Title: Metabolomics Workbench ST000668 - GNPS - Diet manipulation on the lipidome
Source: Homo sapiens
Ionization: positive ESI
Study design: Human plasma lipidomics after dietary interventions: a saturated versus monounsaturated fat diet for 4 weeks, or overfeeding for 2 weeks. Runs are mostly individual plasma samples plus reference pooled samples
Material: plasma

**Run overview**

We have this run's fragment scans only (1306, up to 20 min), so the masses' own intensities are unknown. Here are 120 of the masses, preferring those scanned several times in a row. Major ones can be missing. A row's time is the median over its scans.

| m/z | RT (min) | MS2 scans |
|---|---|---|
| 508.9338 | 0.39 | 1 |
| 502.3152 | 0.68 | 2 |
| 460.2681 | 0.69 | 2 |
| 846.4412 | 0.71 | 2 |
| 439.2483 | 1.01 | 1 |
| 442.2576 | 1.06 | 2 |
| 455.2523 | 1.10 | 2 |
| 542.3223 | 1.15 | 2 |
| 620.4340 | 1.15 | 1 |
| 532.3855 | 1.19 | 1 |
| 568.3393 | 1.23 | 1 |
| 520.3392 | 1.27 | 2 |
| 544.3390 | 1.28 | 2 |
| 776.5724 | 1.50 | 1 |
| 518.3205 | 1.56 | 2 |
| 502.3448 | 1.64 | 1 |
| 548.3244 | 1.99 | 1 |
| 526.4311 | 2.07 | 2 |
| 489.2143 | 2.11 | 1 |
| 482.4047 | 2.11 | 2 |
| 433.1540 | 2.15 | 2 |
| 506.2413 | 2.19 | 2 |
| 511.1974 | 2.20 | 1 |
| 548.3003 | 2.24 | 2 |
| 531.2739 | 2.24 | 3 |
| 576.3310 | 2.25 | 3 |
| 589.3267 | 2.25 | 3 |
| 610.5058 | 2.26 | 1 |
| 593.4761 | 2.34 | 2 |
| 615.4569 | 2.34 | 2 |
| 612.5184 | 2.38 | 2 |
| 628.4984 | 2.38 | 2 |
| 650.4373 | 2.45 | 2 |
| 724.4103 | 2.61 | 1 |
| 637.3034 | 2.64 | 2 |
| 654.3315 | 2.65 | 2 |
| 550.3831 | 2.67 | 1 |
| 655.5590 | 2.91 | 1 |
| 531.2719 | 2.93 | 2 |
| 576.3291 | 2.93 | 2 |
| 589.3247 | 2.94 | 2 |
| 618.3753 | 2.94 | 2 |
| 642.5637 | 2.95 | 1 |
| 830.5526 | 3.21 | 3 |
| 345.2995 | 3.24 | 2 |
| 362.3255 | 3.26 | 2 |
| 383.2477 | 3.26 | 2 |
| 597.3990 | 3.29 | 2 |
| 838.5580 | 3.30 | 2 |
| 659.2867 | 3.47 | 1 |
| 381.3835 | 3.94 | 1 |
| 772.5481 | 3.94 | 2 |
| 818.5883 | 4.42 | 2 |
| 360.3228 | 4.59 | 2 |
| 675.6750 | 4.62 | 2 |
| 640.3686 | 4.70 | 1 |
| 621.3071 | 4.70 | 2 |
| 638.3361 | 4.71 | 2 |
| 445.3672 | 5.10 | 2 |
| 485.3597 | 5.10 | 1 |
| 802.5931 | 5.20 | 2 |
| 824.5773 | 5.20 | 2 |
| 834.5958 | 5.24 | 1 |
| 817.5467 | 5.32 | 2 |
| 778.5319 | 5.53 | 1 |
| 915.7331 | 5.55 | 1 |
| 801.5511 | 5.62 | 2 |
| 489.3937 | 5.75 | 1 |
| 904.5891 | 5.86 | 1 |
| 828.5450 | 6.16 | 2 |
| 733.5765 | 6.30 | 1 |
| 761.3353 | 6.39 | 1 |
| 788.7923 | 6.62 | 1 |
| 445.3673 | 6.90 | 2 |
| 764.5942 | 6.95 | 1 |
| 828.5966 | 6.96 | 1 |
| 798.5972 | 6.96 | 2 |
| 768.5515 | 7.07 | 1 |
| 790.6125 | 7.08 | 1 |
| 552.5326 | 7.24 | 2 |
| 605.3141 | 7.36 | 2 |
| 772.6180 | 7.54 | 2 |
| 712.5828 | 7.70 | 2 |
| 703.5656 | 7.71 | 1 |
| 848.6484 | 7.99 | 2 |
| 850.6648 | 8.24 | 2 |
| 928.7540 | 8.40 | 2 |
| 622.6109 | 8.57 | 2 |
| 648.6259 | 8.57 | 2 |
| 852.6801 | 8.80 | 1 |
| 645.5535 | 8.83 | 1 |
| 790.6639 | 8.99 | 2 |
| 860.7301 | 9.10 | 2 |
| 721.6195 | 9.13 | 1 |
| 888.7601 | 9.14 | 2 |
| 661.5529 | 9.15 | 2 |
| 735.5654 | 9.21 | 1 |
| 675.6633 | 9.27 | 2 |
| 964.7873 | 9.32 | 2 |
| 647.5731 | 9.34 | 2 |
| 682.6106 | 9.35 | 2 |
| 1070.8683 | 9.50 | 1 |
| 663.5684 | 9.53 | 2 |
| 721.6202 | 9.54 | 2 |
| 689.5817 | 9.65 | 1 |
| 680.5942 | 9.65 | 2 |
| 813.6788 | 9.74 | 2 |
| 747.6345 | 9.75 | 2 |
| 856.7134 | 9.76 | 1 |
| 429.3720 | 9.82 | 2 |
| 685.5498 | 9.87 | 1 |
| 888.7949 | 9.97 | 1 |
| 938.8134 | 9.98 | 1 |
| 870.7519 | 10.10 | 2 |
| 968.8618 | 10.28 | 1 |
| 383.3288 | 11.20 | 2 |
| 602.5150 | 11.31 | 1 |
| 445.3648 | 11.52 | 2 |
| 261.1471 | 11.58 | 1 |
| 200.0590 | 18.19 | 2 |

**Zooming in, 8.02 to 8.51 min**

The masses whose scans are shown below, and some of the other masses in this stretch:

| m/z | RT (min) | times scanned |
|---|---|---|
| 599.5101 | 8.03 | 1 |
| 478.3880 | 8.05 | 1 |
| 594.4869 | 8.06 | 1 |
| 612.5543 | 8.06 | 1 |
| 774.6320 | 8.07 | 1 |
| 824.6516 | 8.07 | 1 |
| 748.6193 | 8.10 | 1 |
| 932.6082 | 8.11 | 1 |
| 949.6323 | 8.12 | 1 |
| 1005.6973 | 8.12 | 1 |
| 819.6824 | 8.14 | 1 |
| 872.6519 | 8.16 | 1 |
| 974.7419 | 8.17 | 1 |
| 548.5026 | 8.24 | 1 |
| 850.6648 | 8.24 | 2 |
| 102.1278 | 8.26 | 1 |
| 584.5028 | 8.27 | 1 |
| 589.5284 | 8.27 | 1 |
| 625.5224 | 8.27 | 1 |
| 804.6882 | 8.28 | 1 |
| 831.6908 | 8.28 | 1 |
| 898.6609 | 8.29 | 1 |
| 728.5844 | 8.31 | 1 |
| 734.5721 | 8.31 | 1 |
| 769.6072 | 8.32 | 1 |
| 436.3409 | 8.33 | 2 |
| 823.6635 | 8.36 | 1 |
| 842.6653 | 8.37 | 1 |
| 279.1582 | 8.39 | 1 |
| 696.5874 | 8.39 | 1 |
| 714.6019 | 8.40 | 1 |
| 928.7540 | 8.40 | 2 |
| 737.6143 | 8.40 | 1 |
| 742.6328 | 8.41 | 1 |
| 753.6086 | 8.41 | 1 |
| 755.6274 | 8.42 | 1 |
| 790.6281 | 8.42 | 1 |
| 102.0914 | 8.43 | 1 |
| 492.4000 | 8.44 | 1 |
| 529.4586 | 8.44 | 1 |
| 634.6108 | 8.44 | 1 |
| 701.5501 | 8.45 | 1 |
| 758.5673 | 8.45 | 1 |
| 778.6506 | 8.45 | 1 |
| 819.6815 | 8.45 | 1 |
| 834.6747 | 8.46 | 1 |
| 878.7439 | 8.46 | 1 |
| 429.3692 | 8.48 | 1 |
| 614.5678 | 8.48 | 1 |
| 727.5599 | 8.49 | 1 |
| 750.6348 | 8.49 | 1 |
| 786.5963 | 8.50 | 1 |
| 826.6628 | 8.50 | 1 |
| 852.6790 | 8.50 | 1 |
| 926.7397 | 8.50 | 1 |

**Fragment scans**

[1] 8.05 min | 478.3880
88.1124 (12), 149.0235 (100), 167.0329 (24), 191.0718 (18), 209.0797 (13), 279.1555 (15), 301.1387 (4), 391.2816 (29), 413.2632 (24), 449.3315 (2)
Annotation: Best ion formula, uncertain: C29H52NO4+. A better scan would help confirm this. Estimated probability 0.79.
Peak assignments: 391.2816: C24H39O4+ (C5H13N lost); 209.0797: C11H13O4+; 167.0329: C8H7O4+; 149.0235: C8H5O3+; 88.1124: C5H14N+

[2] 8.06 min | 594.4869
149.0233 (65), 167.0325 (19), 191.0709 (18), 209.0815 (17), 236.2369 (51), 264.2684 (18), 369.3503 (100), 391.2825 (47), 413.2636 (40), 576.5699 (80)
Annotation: Composition C39H64NO3+; not identified further. A better scan would help confirm this. Estimated probability 0.95.
Peak assignments: 369.3503: C27H45+; 264.2684: C18H34N+; 236.2369: C16H30N+; 191.0709: C11H11O3+; 149.0233: C8H5O3+

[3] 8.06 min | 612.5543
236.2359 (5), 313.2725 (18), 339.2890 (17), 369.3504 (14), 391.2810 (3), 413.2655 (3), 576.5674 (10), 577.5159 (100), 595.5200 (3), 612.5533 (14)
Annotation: Likely formula C37H70O5 ([M+NH4]+, ion C37H74NO5+). Estimated probability 0.94.
Peak assignments: 612.5533: C37H74NO5+ (precursor); 577.5159: C37H69O4+ (H2O + NH3 lost); 339.2890: C21H39O3+; 313.2725: C19H37O3+; 236.2359: C16H30N+

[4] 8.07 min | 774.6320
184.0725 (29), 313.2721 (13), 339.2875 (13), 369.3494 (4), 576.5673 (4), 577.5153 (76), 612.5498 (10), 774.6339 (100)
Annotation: Likely formula C44H88NO7P ([M+H]+, ion C44H89NO7P+). A better scan would help confirm this. Estimated probability 0.85.
Peak assignments: 774.6339: C44H89NO7P+ (precursor); 612.5498: C37H75NO3P+ (C7H14O4 lost); 577.5153: C37H69O4+; 576.5673: C38H74NO2+ (C6H15O5P lost); 369.3494: C27H45+; 339.2875: C21H39O3+; 313.2721: C19H37O3+; 184.0725: C5H15NO4P+

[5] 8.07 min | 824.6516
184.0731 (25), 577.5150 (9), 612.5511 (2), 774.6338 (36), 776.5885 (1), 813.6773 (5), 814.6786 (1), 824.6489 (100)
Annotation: ether phosphatidylcholine; PC O-40:4; C48H90NO7P; [M+H]+. Sum composition; the individual chains are not resolved.
Peak assignments: 824.6489: C48H91NO7P+ (precursor); 774.6338: C44H89NO7P+ (C4H2 lost); 577.5150: C37H69O4+; 184.0731: C5H15NO4P+

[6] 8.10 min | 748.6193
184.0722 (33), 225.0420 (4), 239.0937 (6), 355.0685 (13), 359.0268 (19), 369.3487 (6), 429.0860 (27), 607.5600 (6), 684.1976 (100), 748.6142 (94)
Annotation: Best ion formula, uncertain: C42H87NO7P+. A better scan would help confirm this.

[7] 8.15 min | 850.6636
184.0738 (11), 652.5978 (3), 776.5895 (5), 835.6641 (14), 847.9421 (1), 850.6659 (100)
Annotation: Lipid: PC O-42:5 (C50H92NO7P, [M+H]+). Sum composition; the individual chains are not resolved.
Peak assignments: 850.6659: C50H93NO7P+ (precursor); 776.5895: C46H83NO6P+ (C4H10O lost); 184.0738: C5H15NO4P+

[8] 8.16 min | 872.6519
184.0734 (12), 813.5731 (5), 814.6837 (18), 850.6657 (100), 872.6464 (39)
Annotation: Best ion formula, uncertain: C50H92NNaO7P+. Another ion of the same compound would help confirm this. Some main peaks are unassigned, so the spectrum may be mixed.

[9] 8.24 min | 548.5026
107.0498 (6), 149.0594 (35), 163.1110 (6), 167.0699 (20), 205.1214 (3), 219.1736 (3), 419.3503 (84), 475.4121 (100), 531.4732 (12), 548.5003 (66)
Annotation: Composition C35H66NO3+; not identified further. Estimated probability 1.00.
Peak assignments: 548.5003: C35H66NO3+ (precursor); 531.4732: C35H63O3+ (NH3 lost); 475.4121: C31H55O3+ (C4H11N lost); 419.3503: C27H47O3+ (C8H19N lost); 167.0699: C9H11O3+; 163.1110: C11H15O+; 149.0594: C9H9O2+; 107.0498: C7H7O+

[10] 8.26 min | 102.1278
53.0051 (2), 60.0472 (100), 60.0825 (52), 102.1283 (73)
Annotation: Best ion formula, uncertain: C6H16N+. Some main peaks are unassigned, so the spectrum may be mixed.

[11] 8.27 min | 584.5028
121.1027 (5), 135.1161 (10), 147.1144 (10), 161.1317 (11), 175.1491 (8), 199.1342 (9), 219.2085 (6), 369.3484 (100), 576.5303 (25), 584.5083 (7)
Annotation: Best ion formula, uncertain: C38H66NO3+. A better scan would help confirm this. Estimated probability 0.69.
Peak assignments: 584.5083: C38H66NO3+ (precursor); 369.3484: C27H45+; 161.1317: C12H17+; 135.1161: C10H15+

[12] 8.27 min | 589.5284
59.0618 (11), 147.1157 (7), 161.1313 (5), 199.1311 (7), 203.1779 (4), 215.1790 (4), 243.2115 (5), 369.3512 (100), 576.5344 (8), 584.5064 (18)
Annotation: Composition C37H69N2O3+; not identified further. Another ion of the same compound would help confirm this. Estimated probability 0.96.
Peak assignments: 369.3512: C27H45+; 243.2115: C18H27+; 203.1779: C15H23+; 199.1311: C11H19O3+; 161.1313: C12H17+; 147.1157: C11H15+

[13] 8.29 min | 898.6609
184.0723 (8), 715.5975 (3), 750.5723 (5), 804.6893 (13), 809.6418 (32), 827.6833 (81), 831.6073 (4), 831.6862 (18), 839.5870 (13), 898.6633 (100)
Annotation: Best ion formula, uncertain: C52H94NNaO7P+. Another ion of the same compound would help confirm this.

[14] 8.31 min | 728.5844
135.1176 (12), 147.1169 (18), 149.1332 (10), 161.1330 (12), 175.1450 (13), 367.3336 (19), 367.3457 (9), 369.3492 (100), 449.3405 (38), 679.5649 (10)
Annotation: Low-mass fragments fit 161.1330 C12H17+, 149.1332 C11H17+, 147.1169 C11H15+, 135.1176 C10H15+.

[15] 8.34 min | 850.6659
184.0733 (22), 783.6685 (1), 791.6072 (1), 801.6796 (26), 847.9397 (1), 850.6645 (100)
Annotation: Lipid: PC O-42:5 (C50H92NO7P, [M+H]+). Only the total of carbons and double bonds is known.
Peak assignments: 850.6645: C50H93NO7P+ (precursor); 184.0733: C5H15NO4P+

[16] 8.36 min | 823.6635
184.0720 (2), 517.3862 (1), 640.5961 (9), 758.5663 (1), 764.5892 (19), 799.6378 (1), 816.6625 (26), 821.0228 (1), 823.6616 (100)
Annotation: Composition C46H93N2NaO6P+; not identified further. Estimated probability 0.98.
Peak assignments: 823.6616: C46H93N2NaO6P+ (precursor); 764.5892: C43H84NNaO6P+ (C3H9N lost)

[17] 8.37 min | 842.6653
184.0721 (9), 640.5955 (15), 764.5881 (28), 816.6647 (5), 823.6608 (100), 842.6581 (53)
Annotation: Best ion formula, uncertain: C48H93NO8P+. A better scan would help confirm this. Some main peaks are unassigned, so the spectrum may be mixed.

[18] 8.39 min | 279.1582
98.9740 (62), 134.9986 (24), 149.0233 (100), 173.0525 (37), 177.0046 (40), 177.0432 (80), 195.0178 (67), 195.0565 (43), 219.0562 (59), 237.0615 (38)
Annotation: Likely formula C16H22O4 ([M+H]+, ion C16H23O4+). Some main peaks are unassigned, so the spectrum may be mixed.

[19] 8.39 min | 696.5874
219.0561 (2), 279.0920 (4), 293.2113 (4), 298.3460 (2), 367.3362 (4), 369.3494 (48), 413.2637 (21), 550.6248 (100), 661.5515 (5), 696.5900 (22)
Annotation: Composition C45H78NO4+; not identified further. Some main peaks are unassigned, so the spectrum may be mixed.

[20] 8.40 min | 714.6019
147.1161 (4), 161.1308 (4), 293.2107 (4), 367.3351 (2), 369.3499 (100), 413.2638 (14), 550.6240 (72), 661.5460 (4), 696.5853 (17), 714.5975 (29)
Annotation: Best ion formula, uncertain: C45H80NO5+. Another ion of the same compound would help confirm this.

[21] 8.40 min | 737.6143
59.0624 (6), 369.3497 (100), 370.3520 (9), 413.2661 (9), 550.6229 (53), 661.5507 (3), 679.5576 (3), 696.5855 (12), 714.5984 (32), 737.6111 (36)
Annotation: Best ion formula, uncertain: C47H81N2O4+. Another ion of the same compound would help confirm this. Estimated probability 0.80.
Peak assignments: 737.6111: C47H81N2O4+ (precursor); 413.2661: C26H37O4+; 369.3497: C27H45+

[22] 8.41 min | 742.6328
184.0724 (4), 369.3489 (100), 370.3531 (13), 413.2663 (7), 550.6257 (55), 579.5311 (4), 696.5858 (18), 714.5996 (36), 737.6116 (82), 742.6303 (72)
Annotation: Best ion formula, uncertain: C47H84NO5+.

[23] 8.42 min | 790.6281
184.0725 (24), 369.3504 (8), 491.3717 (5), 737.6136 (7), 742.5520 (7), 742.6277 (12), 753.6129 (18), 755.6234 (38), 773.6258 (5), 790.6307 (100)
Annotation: Fragments are those of a phosphatidylcholine. Mass fits PC 36:0, C44H88NO8P, as [M+H]+.
Peak assignments: 790.6307: C44H89NO8P+ (precursor); 369.3504: C27H45+; 184.0725: C5H15NO4P+

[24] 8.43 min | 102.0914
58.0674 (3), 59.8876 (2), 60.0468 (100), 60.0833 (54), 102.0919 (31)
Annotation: Best ion formula, uncertain: C5H12NO+. Some main peaks are unassigned, so the spectrum may be mixed.

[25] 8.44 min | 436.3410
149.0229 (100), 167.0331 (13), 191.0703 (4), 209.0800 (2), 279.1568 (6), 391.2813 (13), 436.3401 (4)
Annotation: Likely formula C26H42O4 ([M+NH4]+, ion C26H46NO4+). Estimated probability 0.87. Likely class: Benzene and substituted derivatives. A better scan would help confirm this.
Peak assignments: 436.3401: C26H46NO4+ (precursor); 391.2813: C24H39O4+ (C2H7N lost); 279.1568: C16H23O4+ (C10H23N lost); 167.0331: C8H7O4+; 149.0229: C8H5O3+

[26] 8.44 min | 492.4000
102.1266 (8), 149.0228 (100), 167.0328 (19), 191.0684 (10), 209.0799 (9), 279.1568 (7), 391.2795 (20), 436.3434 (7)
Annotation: Best ion formula, uncertain: C30H54NO4+. A better scan would help confirm this. Estimated probability 0.79.
Peak assignments: 436.3434: C26H46NO4+ (C4H8 lost); 279.1568: C16H23O4+; 209.0799: C11H13O4+; 167.0328: C8H7O4+; 149.0228: C8H5O3+

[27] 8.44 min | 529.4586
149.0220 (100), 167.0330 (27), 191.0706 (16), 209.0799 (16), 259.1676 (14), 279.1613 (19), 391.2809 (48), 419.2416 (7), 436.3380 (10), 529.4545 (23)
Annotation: Likely formula C35H60O3 ([M+H]+, ion C35H61O3+). Estimated probability 0.82.
Structure candidates for C35H60O3 [M+H]+, most likely first: 0.51 CCCCCCCCCCCCCCCCCCOC(=O)C=Cc1cc(C(C)(C)C)c(O)c(C(C)(C)C)c1; 0.03 CCCCCCCCCCCCCCCC(CC)OC(=O)C=Cc1cc(C(C)(C)C)c(O)c(C(C)(C)C)c1; 0.46 none of these
Peak assignments: 529.4545: C35H61O3+ (precursor); 259.1676: C17H23O2+; 191.0706: C11H11O3+; 149.0220: C8H5O3+

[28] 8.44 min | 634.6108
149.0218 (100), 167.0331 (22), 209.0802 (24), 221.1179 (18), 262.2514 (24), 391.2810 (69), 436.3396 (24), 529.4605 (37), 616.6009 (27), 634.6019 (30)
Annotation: Composition C41H80NO3+; not identified further.

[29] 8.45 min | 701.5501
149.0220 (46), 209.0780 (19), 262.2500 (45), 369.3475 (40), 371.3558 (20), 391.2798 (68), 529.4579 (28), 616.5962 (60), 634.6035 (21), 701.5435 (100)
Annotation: Tentatively the lipid CE 18:3;O2 (C45H74O4, [M+Na]+). Another ion of the same compound would help confirm this. Estimated probability 0.56.
Peak assignments: 701.5435: C45H74NaO4+ (precursor); 391.2798: C22H40NaO4+; 209.0780: C9H14NaO4+; 149.0220: C8H5O3+

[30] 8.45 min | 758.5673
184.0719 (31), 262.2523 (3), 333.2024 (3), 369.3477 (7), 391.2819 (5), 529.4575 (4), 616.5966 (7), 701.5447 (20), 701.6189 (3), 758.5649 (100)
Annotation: Lipid: PC 34:2 (C42H80NO8P, [M+H]+). Only the total of carbons and double bonds is known.
Peak assignments: 758.5649: C42H81NO8P+ (precursor); 701.5447: C40H78O7P+ (C2H3NO lost); 529.4575: C35H61O3+; 391.2819: C24H39O4+; 262.2523: C18H32N+; 184.0719: C5H15NO4P+

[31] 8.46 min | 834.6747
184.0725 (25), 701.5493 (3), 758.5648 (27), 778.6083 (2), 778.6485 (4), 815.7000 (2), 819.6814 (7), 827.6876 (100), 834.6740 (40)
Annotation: Composition C48H93NNaO8+; not identified further. Another ion of the same compound would help confirm this. Some main peaks are unassigned, so the spectrum may be mixed.

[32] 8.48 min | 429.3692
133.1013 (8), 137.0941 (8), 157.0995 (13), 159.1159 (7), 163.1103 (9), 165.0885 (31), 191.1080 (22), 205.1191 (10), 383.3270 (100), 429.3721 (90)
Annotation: Best ion formula, uncertain: C29H49O2+. A better scan would help confirm this.

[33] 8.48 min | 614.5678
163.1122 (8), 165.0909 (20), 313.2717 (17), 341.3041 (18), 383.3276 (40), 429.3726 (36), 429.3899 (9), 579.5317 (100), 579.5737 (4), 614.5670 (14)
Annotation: Best ion formula, uncertain: C37H76NO5+.
Peak assignments: 614.5670: C37H76NO5+ (precursor); 579.5317: C37H71O4+ (H2O + NH3 lost); 341.3041: C21H41O3+; 313.2717: C19H37O3+; 165.0909: C10H13O2+; 163.1122: C11H15O+

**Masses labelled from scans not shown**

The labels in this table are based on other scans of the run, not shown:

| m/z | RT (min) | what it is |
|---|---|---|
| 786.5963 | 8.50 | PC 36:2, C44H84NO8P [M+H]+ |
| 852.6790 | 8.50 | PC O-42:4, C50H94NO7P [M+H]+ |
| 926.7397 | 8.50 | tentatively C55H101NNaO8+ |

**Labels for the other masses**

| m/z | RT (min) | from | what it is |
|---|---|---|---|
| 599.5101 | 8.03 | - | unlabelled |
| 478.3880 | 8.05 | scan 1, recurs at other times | tentatively C29H52NO4+ (perhaps background, or a peak's tail) |
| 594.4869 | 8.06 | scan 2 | probably C39H64NO3+ |
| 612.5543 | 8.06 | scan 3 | probably C37H70O5 [M+NH4]+ |
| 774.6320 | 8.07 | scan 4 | probably C44H88NO7P [M+H]+ |
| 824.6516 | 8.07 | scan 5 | PC O-40:4, C48H90NO7P [M+H]+ |
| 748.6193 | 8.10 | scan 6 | tentatively C42H87NO7P+ |
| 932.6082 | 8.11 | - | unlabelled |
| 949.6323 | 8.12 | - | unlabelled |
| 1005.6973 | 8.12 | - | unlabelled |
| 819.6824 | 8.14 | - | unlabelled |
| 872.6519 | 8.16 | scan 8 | tentatively C50H92NNaO7P+ (the spectrum may be mixed) |
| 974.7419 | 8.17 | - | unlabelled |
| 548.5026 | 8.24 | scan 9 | C35H66NO3+ |
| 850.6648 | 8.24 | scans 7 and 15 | PC O-42:5, C50H92NO7P [M+H]+ |
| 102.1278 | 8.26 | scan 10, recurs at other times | tentatively C6H16N+ (the spectrum may be mixed) (perhaps background, or a peak's tail) |
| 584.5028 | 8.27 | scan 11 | tentatively C38H66NO3+ |
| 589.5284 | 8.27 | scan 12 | probably C37H69N2O3+ |
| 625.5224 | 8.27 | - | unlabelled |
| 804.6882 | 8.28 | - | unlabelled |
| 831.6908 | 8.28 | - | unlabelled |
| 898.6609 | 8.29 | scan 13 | tentatively C52H94NNaO7P+ |
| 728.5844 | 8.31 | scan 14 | unlabelled |
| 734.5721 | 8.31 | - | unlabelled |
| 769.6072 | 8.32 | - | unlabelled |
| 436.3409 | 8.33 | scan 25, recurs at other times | probably C26H42O4 [M+NH4]+ (perhaps background, or a peak's tail) |
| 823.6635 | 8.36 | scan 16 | C46H93N2NaO6P+ |
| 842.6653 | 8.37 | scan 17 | tentatively C48H93NO8P+ (the spectrum may be mixed) |
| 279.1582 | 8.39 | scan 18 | probably C16H22O4 [M+H]+ (the spectrum may be mixed) |
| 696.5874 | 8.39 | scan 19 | probably C45H78NO4+ (the spectrum may be mixed) |
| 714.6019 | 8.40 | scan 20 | tentatively C45H80NO5+ |
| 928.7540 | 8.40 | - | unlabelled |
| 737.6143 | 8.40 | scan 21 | tentatively C47H81N2O4+ |
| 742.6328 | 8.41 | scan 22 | tentatively C47H84NO5+ |
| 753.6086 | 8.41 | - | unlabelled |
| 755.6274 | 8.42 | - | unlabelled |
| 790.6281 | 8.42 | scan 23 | PC 36:0, C44H88NO8P [M+H]+ |
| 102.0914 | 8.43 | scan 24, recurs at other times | tentatively C5H12NO+ (the spectrum may be mixed) (perhaps background, or a peak's tail) |
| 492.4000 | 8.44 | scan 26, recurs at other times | tentatively C30H54NO4+ (perhaps background, or a peak's tail) |
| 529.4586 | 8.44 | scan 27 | probably C35H60O3 [M+H]+ |
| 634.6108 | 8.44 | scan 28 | probably C41H80NO3+ |
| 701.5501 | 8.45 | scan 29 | tentatively CE 18:3;O2, C45H74O4 [M+Na]+ |
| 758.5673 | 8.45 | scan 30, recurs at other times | PC 34:2, C42H80NO8P [M+H]+ (perhaps background, or a peak's tail) |
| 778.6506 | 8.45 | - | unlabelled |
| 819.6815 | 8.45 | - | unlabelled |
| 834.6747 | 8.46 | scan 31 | probably C48H93NNaO8+ (the spectrum may be mixed) |
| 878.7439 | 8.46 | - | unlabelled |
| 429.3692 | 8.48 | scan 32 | tentatively C29H49O2+ |
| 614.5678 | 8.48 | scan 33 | tentatively C37H76NO5+ |
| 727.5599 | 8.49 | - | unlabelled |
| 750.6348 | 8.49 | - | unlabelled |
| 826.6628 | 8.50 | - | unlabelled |